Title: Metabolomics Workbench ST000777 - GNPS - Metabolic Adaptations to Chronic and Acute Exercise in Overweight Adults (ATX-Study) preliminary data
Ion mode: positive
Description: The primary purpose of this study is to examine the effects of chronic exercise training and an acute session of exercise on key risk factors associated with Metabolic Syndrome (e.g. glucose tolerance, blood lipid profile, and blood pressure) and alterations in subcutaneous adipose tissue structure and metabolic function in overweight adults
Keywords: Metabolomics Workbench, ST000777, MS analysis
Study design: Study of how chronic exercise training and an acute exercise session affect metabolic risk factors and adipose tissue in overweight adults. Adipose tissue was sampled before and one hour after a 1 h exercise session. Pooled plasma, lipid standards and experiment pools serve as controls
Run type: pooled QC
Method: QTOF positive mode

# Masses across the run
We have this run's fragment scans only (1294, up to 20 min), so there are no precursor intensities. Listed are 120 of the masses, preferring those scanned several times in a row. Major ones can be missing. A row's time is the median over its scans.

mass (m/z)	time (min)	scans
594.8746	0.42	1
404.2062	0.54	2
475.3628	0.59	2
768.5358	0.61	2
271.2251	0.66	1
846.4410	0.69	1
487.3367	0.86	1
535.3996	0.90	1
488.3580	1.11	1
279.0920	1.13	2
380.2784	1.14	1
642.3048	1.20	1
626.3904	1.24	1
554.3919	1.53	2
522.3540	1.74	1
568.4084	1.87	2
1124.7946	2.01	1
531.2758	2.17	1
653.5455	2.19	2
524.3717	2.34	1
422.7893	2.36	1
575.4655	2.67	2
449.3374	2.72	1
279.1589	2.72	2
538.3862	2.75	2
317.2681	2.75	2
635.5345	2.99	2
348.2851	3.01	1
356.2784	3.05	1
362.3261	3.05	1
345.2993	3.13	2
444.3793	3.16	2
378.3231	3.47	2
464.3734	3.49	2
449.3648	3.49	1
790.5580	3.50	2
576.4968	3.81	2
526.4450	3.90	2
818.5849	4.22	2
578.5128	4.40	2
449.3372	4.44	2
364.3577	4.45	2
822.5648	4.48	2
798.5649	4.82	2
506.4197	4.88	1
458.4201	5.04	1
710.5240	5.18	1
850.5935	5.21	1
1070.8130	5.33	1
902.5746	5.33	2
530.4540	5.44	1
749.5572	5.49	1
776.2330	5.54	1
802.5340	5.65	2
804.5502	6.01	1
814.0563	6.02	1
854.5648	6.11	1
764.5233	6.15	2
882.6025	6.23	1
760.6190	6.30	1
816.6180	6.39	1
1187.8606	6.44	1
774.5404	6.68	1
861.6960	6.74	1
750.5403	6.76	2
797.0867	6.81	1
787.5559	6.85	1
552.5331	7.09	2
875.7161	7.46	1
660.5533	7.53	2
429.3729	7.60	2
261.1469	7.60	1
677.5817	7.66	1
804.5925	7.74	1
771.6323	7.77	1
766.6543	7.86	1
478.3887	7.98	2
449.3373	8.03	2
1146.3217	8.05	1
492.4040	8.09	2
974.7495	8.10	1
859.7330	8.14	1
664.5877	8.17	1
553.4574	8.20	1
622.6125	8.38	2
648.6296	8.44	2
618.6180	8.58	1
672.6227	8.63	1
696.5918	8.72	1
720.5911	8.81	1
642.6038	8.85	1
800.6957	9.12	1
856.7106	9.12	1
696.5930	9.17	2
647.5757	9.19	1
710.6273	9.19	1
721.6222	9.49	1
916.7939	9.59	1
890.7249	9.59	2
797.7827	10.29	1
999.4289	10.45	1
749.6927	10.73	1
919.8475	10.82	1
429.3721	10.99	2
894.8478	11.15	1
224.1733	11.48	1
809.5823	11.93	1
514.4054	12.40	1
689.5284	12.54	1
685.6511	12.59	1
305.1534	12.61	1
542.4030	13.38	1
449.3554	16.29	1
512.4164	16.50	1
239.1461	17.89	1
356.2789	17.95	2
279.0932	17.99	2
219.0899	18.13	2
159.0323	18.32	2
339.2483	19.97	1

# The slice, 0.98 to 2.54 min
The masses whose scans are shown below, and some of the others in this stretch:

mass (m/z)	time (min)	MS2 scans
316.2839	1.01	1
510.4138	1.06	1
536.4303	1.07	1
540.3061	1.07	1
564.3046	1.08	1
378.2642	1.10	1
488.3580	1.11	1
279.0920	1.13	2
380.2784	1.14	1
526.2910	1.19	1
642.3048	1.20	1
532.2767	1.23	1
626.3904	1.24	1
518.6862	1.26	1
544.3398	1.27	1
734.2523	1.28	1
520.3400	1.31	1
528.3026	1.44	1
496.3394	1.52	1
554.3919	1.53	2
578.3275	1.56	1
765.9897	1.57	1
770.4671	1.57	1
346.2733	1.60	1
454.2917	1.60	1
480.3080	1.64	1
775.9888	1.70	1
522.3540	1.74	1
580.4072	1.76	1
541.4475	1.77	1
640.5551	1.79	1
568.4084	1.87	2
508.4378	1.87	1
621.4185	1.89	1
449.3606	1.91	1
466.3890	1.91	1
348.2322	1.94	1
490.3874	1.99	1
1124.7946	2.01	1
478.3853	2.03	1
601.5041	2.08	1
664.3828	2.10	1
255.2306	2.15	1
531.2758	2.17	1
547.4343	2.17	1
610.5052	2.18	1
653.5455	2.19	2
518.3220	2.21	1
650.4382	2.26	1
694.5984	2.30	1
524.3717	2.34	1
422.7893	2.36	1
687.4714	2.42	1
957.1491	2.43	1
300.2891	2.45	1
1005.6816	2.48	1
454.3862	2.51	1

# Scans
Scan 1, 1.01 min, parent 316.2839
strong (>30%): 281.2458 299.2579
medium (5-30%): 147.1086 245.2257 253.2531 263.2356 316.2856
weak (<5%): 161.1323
Composition C18H38NO3+; not identified further. Estimated probability 1.00.
Fragment ions:
- 161.1323: C12H17+
- 245.2257: C18H29+
- 253.2531: C17H33O+
- 263.2356: C18H31O+
- 281.2458: C18H33O2+
- 299.2579: C18H35O3+
- 316.2856: C18H38NO3+ precursor

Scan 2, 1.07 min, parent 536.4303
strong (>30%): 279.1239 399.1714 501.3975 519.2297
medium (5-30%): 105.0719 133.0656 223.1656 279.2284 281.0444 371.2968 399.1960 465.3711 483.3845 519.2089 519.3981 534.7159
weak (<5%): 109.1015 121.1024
Ion formula probably C32H58NO5+.

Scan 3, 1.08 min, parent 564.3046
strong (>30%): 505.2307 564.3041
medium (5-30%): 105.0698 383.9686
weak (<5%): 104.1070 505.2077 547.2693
A weak lead: LPC 20:5, C28H48NO7P, [M+Na]+. Estimated probability 0.62.
Fragment ions:
- 104.1070: C5H14NO+
- 105.0698: C8H9+
- 505.2307: C25H39NaO7P+
- 564.3041: C28H48NNaO7P+ precursor

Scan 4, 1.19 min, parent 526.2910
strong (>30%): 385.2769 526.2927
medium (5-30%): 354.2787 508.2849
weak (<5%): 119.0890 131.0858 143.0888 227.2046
Level 3: LPE 22:6 | C27H44NO7P | [M+H]+.
Fragment ions:
- 131.0858: C10H11+
- 508.2849: C27H43NO6P+
- 526.2927: C27H45NO7P+ precursor

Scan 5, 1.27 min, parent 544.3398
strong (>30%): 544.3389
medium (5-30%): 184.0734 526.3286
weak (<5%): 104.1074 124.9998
Fragments are those of a lysophosphatidylcholine. Mass fits LPC 20:4, C28H50NO7P, as [M+H]+. Double-bond position and branching are not determined.
Fragment ions:
- 104.1074: C5H14NO+
- 124.9998: C2H6O4P+
- 184.0734: C5H15NO4P+
- 526.3286: C28H49NO6P+
- 544.3389: C28H51NO7P+ precursor

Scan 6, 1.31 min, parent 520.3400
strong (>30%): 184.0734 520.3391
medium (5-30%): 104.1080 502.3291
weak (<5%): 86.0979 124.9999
LPC 18:2, C26H50NO7P, [M+H]+; lysophosphatidylcholine by its class-specific fragments.
Fragment ions:
- 104.1080: C5H14NO+
- 124.9999: C2H6O4P+
- 184.0734: C5H15NO4P+
- 502.3291: C26H49NO6P+
- 520.3391: C26H51NO7P+ precursor

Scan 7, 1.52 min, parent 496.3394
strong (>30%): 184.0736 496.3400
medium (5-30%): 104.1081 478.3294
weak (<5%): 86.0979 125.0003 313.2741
lysophosphatidylcholine; LPC 16:0; C24H50NO7P; [M+H]+.
Fragment ions:
- 104.1081: C5H14NO+
- 125.0003: C2H6O4P+
- 184.0736: C5H15NO4P+
- 313.2741: C19H37O3+
- 478.3294: C24H49NO6P+
- 496.3400: C24H51NO7P+ precursor

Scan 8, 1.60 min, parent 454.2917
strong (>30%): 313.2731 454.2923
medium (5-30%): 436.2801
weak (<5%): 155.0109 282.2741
Lipid: LPE 16:0 (C21H44NO7P, [M+H]+).
Fragment ions:
- 155.0109: C3H8O5P+
- 313.2731: C19H37O3+
- 436.2801: C21H43NO6P+
- 454.2923: C21H45NO7P+ precursor

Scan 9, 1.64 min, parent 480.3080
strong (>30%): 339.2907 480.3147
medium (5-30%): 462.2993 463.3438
Level 3: LPE 18:1 | C23H46NO7P | [M+H]+.
Fragment ions:
- 339.2907: C21H39O3+
- 462.2993: C23H45NO6P+

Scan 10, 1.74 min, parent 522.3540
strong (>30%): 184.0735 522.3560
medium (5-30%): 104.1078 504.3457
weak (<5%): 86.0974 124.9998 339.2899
lysophosphatidylcholine; LPC 18:1; C26H52NO7P; [M+H]+.
Fragment ions:
- 86.0974: C5H12N+
- 104.1078: C5H14NO+
- 124.9998: C2H6O4P+
- 184.0735: C5H15NO4P+
- 339.2899: C21H39O3+
- 504.3457: C26H51NO6P+
- 522.3560: C26H53NO7P+ precursor

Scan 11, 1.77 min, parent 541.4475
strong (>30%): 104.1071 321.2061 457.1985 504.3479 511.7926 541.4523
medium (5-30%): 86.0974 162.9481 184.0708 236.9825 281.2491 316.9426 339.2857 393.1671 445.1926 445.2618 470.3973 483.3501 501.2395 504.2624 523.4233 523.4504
Ion formula probably C32H61O6+. Another ion of the same compound would help confirm this.

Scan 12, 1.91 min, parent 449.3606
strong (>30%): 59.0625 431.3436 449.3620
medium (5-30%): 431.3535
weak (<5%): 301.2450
Ion formula probably C28H49O4+. Another ion of the same compound would help confirm this.

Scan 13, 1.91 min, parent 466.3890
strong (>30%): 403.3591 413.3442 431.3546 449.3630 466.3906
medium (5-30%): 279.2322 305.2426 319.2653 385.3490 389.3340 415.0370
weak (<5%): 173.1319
Composition C28H52NO4+; not identified further. Estimated probability 1.00.
Fragment ions:
- 173.1319: C13H17+
- 279.2322: C18H31O2+
- 319.2653: C21H35O2+
- 385.3490: C27H45O+
- 403.3591: C27H47O2+
- 413.3442: C28H45O2+
- 431.3546: C28H47O3+
- 449.3630: C28H49O4+
- 466.3906: C28H52NO4+ precursor

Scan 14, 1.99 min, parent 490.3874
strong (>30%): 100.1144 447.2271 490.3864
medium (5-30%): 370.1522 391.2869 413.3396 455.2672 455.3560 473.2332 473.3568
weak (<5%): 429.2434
Ion formula probably C30H52NO4+.

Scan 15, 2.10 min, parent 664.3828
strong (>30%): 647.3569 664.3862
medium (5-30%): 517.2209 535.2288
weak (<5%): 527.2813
Mass differences fit NH3 to 647.3569. No confident formula. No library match.

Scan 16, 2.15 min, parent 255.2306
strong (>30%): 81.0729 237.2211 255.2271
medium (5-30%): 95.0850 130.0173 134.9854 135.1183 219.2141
Mass differences fit H2O to 237.2211. Fragments with one fitting formula: 95.0850 C7H11+. No confident formula. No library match.

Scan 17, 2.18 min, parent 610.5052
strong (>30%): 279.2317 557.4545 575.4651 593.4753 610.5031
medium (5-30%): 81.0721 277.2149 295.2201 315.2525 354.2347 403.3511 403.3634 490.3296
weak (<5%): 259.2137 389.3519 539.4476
Ion C36H68NO6+, likely [M+NH4]+ of C36H64O6; structure open. Estimated probability 0.96.
Fragment ions:
- 277.2149: C18H29O2+
- 279.2317: C18H31O2+
- 315.2525: C18H35O4+
- 539.4476: C36H59O3+
- 557.4545: C36H61O4+
- 575.4651: C36H63O5+
- 593.4753: C36H65O6+
- 610.5031: C36H68NO6+ precursor

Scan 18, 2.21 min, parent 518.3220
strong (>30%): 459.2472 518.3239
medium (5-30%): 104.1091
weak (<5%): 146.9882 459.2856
[M+Na]+ of LPC 16:0, C24H50NO7P. Estimated probability 0.93.
Fragment ions:
- 459.2472: C21H41NaO7P+
- 518.3239: C24H50NNaO7P+ precursor

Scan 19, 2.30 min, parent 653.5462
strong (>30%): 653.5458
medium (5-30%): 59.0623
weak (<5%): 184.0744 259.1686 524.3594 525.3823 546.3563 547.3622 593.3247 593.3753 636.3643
Composition C38H73N2O6+; not identified further. Another ion of the same compound would help confirm this.

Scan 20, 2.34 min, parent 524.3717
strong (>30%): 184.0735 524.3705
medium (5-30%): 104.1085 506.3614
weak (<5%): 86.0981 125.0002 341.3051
lysophosphatidylcholine; LPC 18:0; C26H54NO7P; [M+H]+.
Fragment ions:
- 125.0002: C2H6O4P+
- 184.0735: C5H15NO4P+
- 341.3051: C21H41O3+
- 506.3614: C26H53NO6P+
- 524.3705: C26H55NO7P+ precursor

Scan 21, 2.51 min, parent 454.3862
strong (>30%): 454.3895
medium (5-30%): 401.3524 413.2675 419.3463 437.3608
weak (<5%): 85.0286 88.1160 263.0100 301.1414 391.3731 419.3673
Mass differences fit NH3 to 437.3608. Fragments with one fitting formula: 85.0286 C4H5O2+. No confident formula. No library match.

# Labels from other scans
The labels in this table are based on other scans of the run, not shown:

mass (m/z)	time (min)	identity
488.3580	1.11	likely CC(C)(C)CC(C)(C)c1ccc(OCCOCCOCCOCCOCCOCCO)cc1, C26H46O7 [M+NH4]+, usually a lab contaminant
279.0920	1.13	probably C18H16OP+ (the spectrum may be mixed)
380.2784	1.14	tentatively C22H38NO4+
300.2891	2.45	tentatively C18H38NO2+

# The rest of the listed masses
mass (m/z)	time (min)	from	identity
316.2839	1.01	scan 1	C18H38NO3+
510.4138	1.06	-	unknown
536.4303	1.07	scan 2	tentatively C32H58NO5+
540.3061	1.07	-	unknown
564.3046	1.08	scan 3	tentatively LPC 20:5, C28H48NO7P [M+Na]+
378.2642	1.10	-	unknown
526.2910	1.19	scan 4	LPE 22:6, C27H44NO7P [M+H]+
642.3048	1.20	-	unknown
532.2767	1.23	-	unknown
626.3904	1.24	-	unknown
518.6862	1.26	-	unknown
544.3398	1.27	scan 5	LPC 20:4, C28H50NO7P [M+H]+
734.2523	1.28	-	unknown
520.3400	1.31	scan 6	LPC 18:2, C26H50NO7P [M+H]+
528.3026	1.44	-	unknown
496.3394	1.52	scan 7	LPC 16:0, C24H50NO7P [M+H]+
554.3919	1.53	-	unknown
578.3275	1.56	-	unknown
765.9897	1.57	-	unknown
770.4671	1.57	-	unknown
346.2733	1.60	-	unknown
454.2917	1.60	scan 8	LPE 16:0, C21H44NO7P [M+H]+
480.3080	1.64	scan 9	LPE 18:1, C23H46NO7P [M+H]+
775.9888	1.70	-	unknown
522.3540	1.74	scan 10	LPC 18:1, C26H52NO7P [M+H]+
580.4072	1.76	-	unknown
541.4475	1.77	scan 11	tentatively C32H61O6+
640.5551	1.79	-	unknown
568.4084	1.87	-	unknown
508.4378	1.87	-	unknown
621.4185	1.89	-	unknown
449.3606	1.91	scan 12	tentatively C28H49O4+
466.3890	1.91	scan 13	C28H52NO4+
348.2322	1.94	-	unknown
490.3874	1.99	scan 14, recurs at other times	tentatively C30H52NO4+ (perhaps background, or a peak's tail)
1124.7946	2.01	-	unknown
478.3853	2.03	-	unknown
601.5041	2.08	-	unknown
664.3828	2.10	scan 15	unknown
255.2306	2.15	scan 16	unknown
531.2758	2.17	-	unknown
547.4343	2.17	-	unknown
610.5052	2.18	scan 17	probably C36H64O6 [M+NH4]+
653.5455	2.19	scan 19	probably C38H73N2O6+
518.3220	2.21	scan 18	LPC 16:0, C24H50NO7P [M+Na]+
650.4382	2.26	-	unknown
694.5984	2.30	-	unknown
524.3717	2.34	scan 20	LPC 18:0, C26H54NO7P [M+H]+
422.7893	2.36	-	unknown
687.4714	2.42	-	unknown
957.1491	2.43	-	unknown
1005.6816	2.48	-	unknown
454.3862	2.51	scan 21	unknown